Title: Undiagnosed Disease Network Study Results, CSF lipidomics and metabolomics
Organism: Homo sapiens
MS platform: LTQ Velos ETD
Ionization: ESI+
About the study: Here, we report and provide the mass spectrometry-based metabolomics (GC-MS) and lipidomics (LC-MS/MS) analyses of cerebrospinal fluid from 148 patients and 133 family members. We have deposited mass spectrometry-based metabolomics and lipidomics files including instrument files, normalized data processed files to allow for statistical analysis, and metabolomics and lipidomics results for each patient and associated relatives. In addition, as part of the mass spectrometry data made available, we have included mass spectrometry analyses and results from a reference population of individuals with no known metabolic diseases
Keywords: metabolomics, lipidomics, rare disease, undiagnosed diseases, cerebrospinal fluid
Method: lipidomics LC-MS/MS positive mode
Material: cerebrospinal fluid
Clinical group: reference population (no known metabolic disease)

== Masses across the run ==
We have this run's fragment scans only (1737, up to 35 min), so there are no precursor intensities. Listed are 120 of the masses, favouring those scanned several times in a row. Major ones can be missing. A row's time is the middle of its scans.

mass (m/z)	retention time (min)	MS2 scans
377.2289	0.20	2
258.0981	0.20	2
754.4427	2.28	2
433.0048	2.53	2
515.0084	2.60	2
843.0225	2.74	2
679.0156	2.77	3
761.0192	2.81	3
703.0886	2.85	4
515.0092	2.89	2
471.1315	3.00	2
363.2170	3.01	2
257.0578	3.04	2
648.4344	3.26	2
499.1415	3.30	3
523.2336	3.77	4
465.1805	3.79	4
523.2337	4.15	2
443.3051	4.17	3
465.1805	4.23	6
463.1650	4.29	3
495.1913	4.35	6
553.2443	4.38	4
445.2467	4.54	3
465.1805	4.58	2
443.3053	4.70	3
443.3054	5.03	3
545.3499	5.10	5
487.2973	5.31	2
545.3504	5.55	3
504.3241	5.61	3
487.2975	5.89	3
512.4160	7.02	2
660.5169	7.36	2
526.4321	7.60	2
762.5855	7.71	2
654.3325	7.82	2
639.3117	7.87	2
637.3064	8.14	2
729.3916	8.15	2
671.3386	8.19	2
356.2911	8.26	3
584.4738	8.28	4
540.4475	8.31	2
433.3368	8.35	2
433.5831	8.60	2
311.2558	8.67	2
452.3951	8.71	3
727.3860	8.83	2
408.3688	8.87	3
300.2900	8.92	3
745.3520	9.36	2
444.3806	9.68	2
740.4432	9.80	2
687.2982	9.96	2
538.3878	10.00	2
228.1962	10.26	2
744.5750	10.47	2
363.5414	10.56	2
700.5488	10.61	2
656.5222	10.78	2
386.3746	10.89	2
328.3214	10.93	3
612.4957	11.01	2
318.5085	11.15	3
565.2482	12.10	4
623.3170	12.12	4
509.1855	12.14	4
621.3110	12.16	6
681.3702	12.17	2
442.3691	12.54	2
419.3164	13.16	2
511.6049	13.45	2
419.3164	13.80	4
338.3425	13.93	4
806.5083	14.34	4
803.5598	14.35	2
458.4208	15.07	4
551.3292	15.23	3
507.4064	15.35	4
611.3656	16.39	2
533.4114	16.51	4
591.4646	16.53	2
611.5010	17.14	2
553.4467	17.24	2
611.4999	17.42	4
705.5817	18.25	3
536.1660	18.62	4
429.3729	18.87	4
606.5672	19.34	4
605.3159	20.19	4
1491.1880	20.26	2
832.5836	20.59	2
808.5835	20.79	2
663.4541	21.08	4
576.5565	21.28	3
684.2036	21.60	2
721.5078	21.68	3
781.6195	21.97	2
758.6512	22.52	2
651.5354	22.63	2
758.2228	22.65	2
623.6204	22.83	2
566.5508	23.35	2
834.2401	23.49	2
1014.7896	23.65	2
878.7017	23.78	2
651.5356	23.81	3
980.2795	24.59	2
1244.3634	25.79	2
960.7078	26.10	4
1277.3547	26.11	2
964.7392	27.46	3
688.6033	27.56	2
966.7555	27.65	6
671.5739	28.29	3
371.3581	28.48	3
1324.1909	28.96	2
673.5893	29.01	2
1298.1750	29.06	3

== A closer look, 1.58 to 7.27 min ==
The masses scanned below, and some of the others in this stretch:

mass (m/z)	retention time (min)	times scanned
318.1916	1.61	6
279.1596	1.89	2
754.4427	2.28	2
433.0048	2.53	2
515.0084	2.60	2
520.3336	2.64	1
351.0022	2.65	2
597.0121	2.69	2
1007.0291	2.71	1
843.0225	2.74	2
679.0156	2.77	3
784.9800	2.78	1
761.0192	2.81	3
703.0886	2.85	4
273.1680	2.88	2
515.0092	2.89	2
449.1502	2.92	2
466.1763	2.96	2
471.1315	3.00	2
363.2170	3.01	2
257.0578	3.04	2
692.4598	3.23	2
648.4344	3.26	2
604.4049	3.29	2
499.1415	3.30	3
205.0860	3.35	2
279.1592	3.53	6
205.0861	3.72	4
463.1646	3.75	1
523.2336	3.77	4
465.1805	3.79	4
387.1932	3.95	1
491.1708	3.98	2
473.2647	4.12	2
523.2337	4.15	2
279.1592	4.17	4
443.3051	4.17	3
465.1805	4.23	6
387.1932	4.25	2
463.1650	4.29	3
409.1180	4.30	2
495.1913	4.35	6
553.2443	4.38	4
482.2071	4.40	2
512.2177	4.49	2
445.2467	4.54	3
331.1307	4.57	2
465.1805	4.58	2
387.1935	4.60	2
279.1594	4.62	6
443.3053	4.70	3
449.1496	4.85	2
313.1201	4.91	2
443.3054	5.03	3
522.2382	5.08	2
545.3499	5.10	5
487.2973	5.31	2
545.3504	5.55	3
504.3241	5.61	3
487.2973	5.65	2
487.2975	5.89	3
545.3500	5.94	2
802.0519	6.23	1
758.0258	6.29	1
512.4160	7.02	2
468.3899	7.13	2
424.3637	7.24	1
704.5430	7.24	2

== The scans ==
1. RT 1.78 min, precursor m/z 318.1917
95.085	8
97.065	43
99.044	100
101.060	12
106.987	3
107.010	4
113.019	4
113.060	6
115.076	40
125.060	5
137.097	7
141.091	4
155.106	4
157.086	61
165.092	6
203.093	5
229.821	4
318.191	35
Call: C15H28NO6+; most likely C15H24O6 as [M+NH4]+. No structure assigned. Confidence 0.92.

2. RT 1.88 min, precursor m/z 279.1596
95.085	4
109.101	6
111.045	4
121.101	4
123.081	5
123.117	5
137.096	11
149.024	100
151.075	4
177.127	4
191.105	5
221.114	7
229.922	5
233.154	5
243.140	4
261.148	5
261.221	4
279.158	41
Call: C16H23O4+; most likely C16H22O4 as [M+H]+. No structure assigned. Confidence 0.91. Class: Benzene and substituted derivatives.
Structure candidates for C16H22O4 [M+H]+, most likely first: 10% Dibutyl phthalate, CCCCOC(=O)c1ccccc1C(=O)OCCCC | 3% Octyl hydrogen phthalate, CCCCCCCCOC(=O)c1ccccc1C(=O)O | 3% Diisobutyl phthalate, CC(C)COC(=O)c1ccccc1C(=O)OCC(C)C | 84% other

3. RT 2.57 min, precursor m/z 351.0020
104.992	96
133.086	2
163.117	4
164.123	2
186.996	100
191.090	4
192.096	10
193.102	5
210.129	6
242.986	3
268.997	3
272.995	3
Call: Probably not a sample metabolite as such: salt cluster ion, C8H12O8Na5+. Confidence 0.97.

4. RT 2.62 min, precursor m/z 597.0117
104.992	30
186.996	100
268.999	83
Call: Probably not a sample metabolite as such: salt cluster ion, C14H21O14Na8+. Confidence 0.94.

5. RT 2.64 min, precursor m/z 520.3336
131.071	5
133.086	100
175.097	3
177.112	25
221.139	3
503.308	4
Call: Likely undecaethylene glycol, OCCOCCOCCOCCOCCOCCOCCOCCOCCOCCOCCO (C22H46O12, [M+NH4]+). Confidence 0.87. Class: Organooxygen compounds.
Structure candidates for C22H46O12 [M+NH4]+, most likely first: 87% undecaethylene glycol, OCCOCCOCCOCCOCCOCCOCCOCCOCCOCCOCCO | 13% other

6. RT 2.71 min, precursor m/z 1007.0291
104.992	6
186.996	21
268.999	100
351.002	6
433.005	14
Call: Probably not a sample metabolite as such: salt cluster ion, C24H36O24Na13+. Confidence 0.54.

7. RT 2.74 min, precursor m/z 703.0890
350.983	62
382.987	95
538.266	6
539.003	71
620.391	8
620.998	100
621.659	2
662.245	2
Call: C21H24FN4O22+ fits the precursor's mass; [M+H]+ of C21H23FN4O22. Structure not assigned.

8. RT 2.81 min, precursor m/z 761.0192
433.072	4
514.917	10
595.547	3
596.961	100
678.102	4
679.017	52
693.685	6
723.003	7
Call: Probably not a sample metabolite as such: salt cluster ion, C18H27O18Na10+. This scan alone may not settle the call. Confidence 0.84.

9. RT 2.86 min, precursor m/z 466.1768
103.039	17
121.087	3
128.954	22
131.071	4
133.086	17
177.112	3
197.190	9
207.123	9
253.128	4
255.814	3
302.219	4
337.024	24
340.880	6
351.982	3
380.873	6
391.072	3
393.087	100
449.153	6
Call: By mass alone: 133.086 C6H13O3+, 103.039 C4H7O3+. Often a marker: 133.086 (polyethylene glycol unit); isomers are possible. Formula: undetermined. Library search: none.

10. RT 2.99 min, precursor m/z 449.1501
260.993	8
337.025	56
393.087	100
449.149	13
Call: Losses from the precursor: C4H8 to 393.087. Formula candidates: C19H31O8P2+ 0.16. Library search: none.

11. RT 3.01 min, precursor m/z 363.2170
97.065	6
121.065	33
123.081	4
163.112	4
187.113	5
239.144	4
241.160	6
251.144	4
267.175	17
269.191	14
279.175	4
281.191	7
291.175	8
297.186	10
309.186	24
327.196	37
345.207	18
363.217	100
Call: Hydrocortisone, C21H30O5, [M+H]+, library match (level 2). SMILES CC12CCC(=O)C=C1CCC1C2C(O)CC2(C)C1CCC2(O)C(=O)CO. Belongs to Steroids and steroid derivatives.

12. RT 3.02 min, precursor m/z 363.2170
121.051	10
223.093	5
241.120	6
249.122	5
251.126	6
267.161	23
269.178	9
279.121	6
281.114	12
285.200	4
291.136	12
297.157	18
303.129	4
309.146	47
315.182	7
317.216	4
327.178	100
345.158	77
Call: Composition C21H31O5+; not identified further. This scan alone may not settle the call. Some main peaks are unassigned, so the spectrum may be mixed.

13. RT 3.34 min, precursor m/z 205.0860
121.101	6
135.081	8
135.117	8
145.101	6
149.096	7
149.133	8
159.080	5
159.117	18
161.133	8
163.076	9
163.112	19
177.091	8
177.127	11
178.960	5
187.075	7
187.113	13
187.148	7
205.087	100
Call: Losses from the precursor: H2O to 187.075, CO to 177.091, C2H2O to 163.076, CH2O2 to 159.080. Best ion formula, uncertain: C12H13O3+. This scan alone may not settle the call.

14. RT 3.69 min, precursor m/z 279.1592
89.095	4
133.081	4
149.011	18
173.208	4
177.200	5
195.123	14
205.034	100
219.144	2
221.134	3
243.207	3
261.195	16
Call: Composition C16H23O4+; not identified further. This scan alone may not settle the call. Some main peaks are unassigned, so the spectrum may be mixed.

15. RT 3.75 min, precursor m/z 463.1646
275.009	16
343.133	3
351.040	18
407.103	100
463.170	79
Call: Losses from the precursor: C4H8 to 407.103. Formula candidates: C21H27N4O6S+ 0.28; C29H23N2O4+ 0.09. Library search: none.

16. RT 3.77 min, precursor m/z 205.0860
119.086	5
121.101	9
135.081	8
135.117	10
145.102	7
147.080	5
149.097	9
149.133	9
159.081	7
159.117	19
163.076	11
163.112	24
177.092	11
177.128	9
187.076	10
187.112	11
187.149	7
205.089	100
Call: Losses from the precursor: H2O to 187.076, CO to 177.092, C2H2O to 163.076, CH2O2 to 159.081. Best ion formula, uncertain: C12H13O3+.

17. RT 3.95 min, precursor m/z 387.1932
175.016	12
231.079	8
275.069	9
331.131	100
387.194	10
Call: Losses from the precursor: C4H8 to 331.131. Formula candidates: C19H32O6P+ 0.56; C24H28NaO3+ 0.09. Top candidate: [M+H]+ of C19H31O6P. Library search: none.

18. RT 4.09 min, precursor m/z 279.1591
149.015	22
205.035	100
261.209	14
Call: Composition C16H23O4+; not identified further. This scan alone may not settle the call. Some main peaks are unassigned, so the spectrum may be mixed.

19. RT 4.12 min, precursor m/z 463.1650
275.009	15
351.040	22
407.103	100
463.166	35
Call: Losses from the precursor: C4H8 to 407.103. Formula candidates: C21H27N4O6S+ 0.30; C29H23N2O4+ 0.27. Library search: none.

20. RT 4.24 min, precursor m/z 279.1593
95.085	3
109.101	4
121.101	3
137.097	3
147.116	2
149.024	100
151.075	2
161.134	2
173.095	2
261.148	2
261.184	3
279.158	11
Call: [M+H]+ of C16H22O4. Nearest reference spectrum Dibutyl phthalate, c1cccc(C(=O)OCCCC)c1C(=O)OCCCC; the fit is partial, so an isomer is as likely. Compound class: Benzenoids / Benzene and substituted derivatives.

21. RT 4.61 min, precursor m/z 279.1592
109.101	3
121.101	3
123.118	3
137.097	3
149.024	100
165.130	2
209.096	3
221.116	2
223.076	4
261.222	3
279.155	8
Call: Tentative: Dibutyl phthalate (C16H22O4, [M+H]+), CCCCOC(=O)c1ccccc1C(=O)OCCCC, or a close isomer. Compound class: Benzene and substituted derivatives.

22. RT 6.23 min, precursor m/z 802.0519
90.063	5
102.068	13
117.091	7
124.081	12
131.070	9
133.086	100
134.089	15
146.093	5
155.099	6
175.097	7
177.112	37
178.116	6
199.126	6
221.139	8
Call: By mass alone: 133.086 C6H13O3+, 131.070 C6H11O3+, 117.091 C6H13O2+. Often a marker: 133.086 (polyethylene glycol unit); isomers are possible. Formula: undetermined. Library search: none.

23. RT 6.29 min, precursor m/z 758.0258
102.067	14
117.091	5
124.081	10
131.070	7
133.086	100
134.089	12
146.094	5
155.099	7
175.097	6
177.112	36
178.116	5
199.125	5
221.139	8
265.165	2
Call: By mass alone: 133.086 C6H13O3+, 131.070 C6H11O3+, 117.091 C6H13O2+. Often a marker: 133.086 (polyethylene glycol unit); isomers are possible. Formula: undetermined. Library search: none.

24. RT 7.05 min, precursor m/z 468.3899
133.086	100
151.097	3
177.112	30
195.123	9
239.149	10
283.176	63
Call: C24H54NO7+; most likely C24H50O7 as [M+NH4]+. No structure assigned. Confidence 0.96. Class: Organooxygen compounds.

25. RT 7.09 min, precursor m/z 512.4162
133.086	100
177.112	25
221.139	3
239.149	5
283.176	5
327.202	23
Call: C26H58NO8+; most likely C26H54O8 as [M+NH4]+. No structure assigned. Confidence 0.96. Class: Organooxygen compounds.
Structure candidates for C26H54O8 [M+NH4]+, most likely first: 38% Dodecylheptaglycol, CCCCCCCCCCCCOCCOCCOCCOCCOCCOCCOCCO | 4% CCCCCCCCCCC(C)OCCOCCOCCOCCOCCOCCOCCO (in silico) | 4% CCCCCCCC(CCCC)OCCOCCOCCOCCOCCOCCOCCO | 54% other

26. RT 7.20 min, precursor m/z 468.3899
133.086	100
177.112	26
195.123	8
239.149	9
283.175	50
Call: C24H54NO7+; most likely C24H50O7 as [M+NH4]+. No structure assigned. Confidence 0.96. Class: Organooxygen compounds.

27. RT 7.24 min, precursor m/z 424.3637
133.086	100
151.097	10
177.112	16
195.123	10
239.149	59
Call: [M+NH4]+ of C22H46O6; probably Laureth-5, CCCCCCCCCCCCOCCOCCOCCOCCOCCO or a near isomer. Confidence 0.79. Class: Organooxygen compounds.
Structure candidates for C22H46O6 [M+NH4]+, most likely first: 44% Laureth-5, CCCCCCCCCCCCOCCOCCOCCOCCOCCO | 17% CCCCCCCCCCC(C)OCCOCCOCCOCCOCCO | 4% CCCCCCCCCC(CC)OCCOCCOCCOCCOCCO | 3% CCCCCCCC(CCCC)OCCOCCOCCOCCOCCO | 32% other

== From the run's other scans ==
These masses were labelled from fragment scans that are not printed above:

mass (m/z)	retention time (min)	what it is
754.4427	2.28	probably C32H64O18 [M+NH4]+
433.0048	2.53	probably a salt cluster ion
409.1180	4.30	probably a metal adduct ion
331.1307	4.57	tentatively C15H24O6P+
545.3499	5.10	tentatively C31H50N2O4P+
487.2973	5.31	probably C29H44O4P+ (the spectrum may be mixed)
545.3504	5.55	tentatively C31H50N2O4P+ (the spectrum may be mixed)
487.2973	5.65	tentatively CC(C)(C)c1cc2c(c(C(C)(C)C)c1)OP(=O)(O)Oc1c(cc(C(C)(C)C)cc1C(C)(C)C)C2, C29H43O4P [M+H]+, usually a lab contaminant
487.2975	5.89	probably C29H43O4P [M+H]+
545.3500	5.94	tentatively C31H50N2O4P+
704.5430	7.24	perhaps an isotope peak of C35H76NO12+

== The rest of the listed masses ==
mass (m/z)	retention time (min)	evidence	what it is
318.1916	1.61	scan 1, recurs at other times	probably C15H24O6 [M+NH4]+ (perhaps background, or a peak's tail)
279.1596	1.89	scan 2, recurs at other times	probably C16H22O4 [M+H]+ (perhaps background, or a peak's tail)
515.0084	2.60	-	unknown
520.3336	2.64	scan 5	likely undecaethylene glycol, C22H46O12 [M+NH4]+, usually a lab contaminant
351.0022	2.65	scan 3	probably a salt cluster ion
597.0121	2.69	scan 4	probably a salt cluster ion
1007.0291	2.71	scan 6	probably a salt cluster ion
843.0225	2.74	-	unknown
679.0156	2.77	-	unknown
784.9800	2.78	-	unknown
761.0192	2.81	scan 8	probably a salt cluster ion
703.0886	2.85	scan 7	probably C21H23FN4O22 [M+H]+
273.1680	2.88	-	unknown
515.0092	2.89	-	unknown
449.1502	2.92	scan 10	unknown
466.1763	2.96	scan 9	unknown
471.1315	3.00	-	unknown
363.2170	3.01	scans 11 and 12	putatively Hydrocortisone, C21H30O5 [M+H]+
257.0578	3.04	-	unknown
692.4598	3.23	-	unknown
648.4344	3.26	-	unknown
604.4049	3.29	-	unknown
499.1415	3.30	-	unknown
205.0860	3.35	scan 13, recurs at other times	tentatively C12H13O3+ (perhaps background, or a peak's tail)
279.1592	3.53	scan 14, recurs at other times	probably C16H23O4+ (the spectrum may be mixed) (perhaps background, or a peak's tail)
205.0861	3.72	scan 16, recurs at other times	tentatively C12H13O3+ (perhaps background, or a peak's tail)
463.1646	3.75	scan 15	unknown
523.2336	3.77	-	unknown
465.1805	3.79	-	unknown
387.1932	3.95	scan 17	unknown
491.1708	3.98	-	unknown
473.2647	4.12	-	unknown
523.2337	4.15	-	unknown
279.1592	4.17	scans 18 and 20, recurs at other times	tentatively Dibutyl phthalate or an isomer, C16H22O4 [M+H]+, usually a lab contaminant (perhaps background, or a peak's tail)
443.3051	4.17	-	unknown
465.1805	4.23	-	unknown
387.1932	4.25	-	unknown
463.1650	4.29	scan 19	unknown
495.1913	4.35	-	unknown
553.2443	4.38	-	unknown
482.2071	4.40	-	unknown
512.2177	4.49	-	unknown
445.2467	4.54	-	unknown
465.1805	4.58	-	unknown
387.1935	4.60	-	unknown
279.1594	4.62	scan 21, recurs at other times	tentatively Dibutyl phthalate or an isomer, C16H22O4 [M+H]+, usually a lab contaminant (perhaps background, or a peak's tail)
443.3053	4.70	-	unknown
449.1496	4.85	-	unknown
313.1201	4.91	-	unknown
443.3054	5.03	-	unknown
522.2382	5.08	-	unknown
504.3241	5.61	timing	probably [M+NH4]+ of the molecule that gives 487.2973 (C29H43O4P), usually a lab contaminant
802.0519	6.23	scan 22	unknown
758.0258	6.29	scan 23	unknown
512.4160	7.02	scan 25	probably C26H54O8 [M+NH4]+
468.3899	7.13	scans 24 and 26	probably C24H50O7 [M+NH4]+
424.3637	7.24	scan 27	likely Laureth-5 or an isomer, C22H46O6 [M+NH4]+, usually a lab contaminant

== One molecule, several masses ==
- At 5.65 min, 2 masses probably come from one molecule, tentatively CC(C)(C)c1cc2c(c(C(C)(C)C)c1)OP(=O)(O)Oc1c(cc(C(C)(C)C)cc1C(C)(C)C)C2 (C29H43O4P), usually a lab contaminant: 487.2973 [M+H]+ and 504.3241 [M+NH4]+.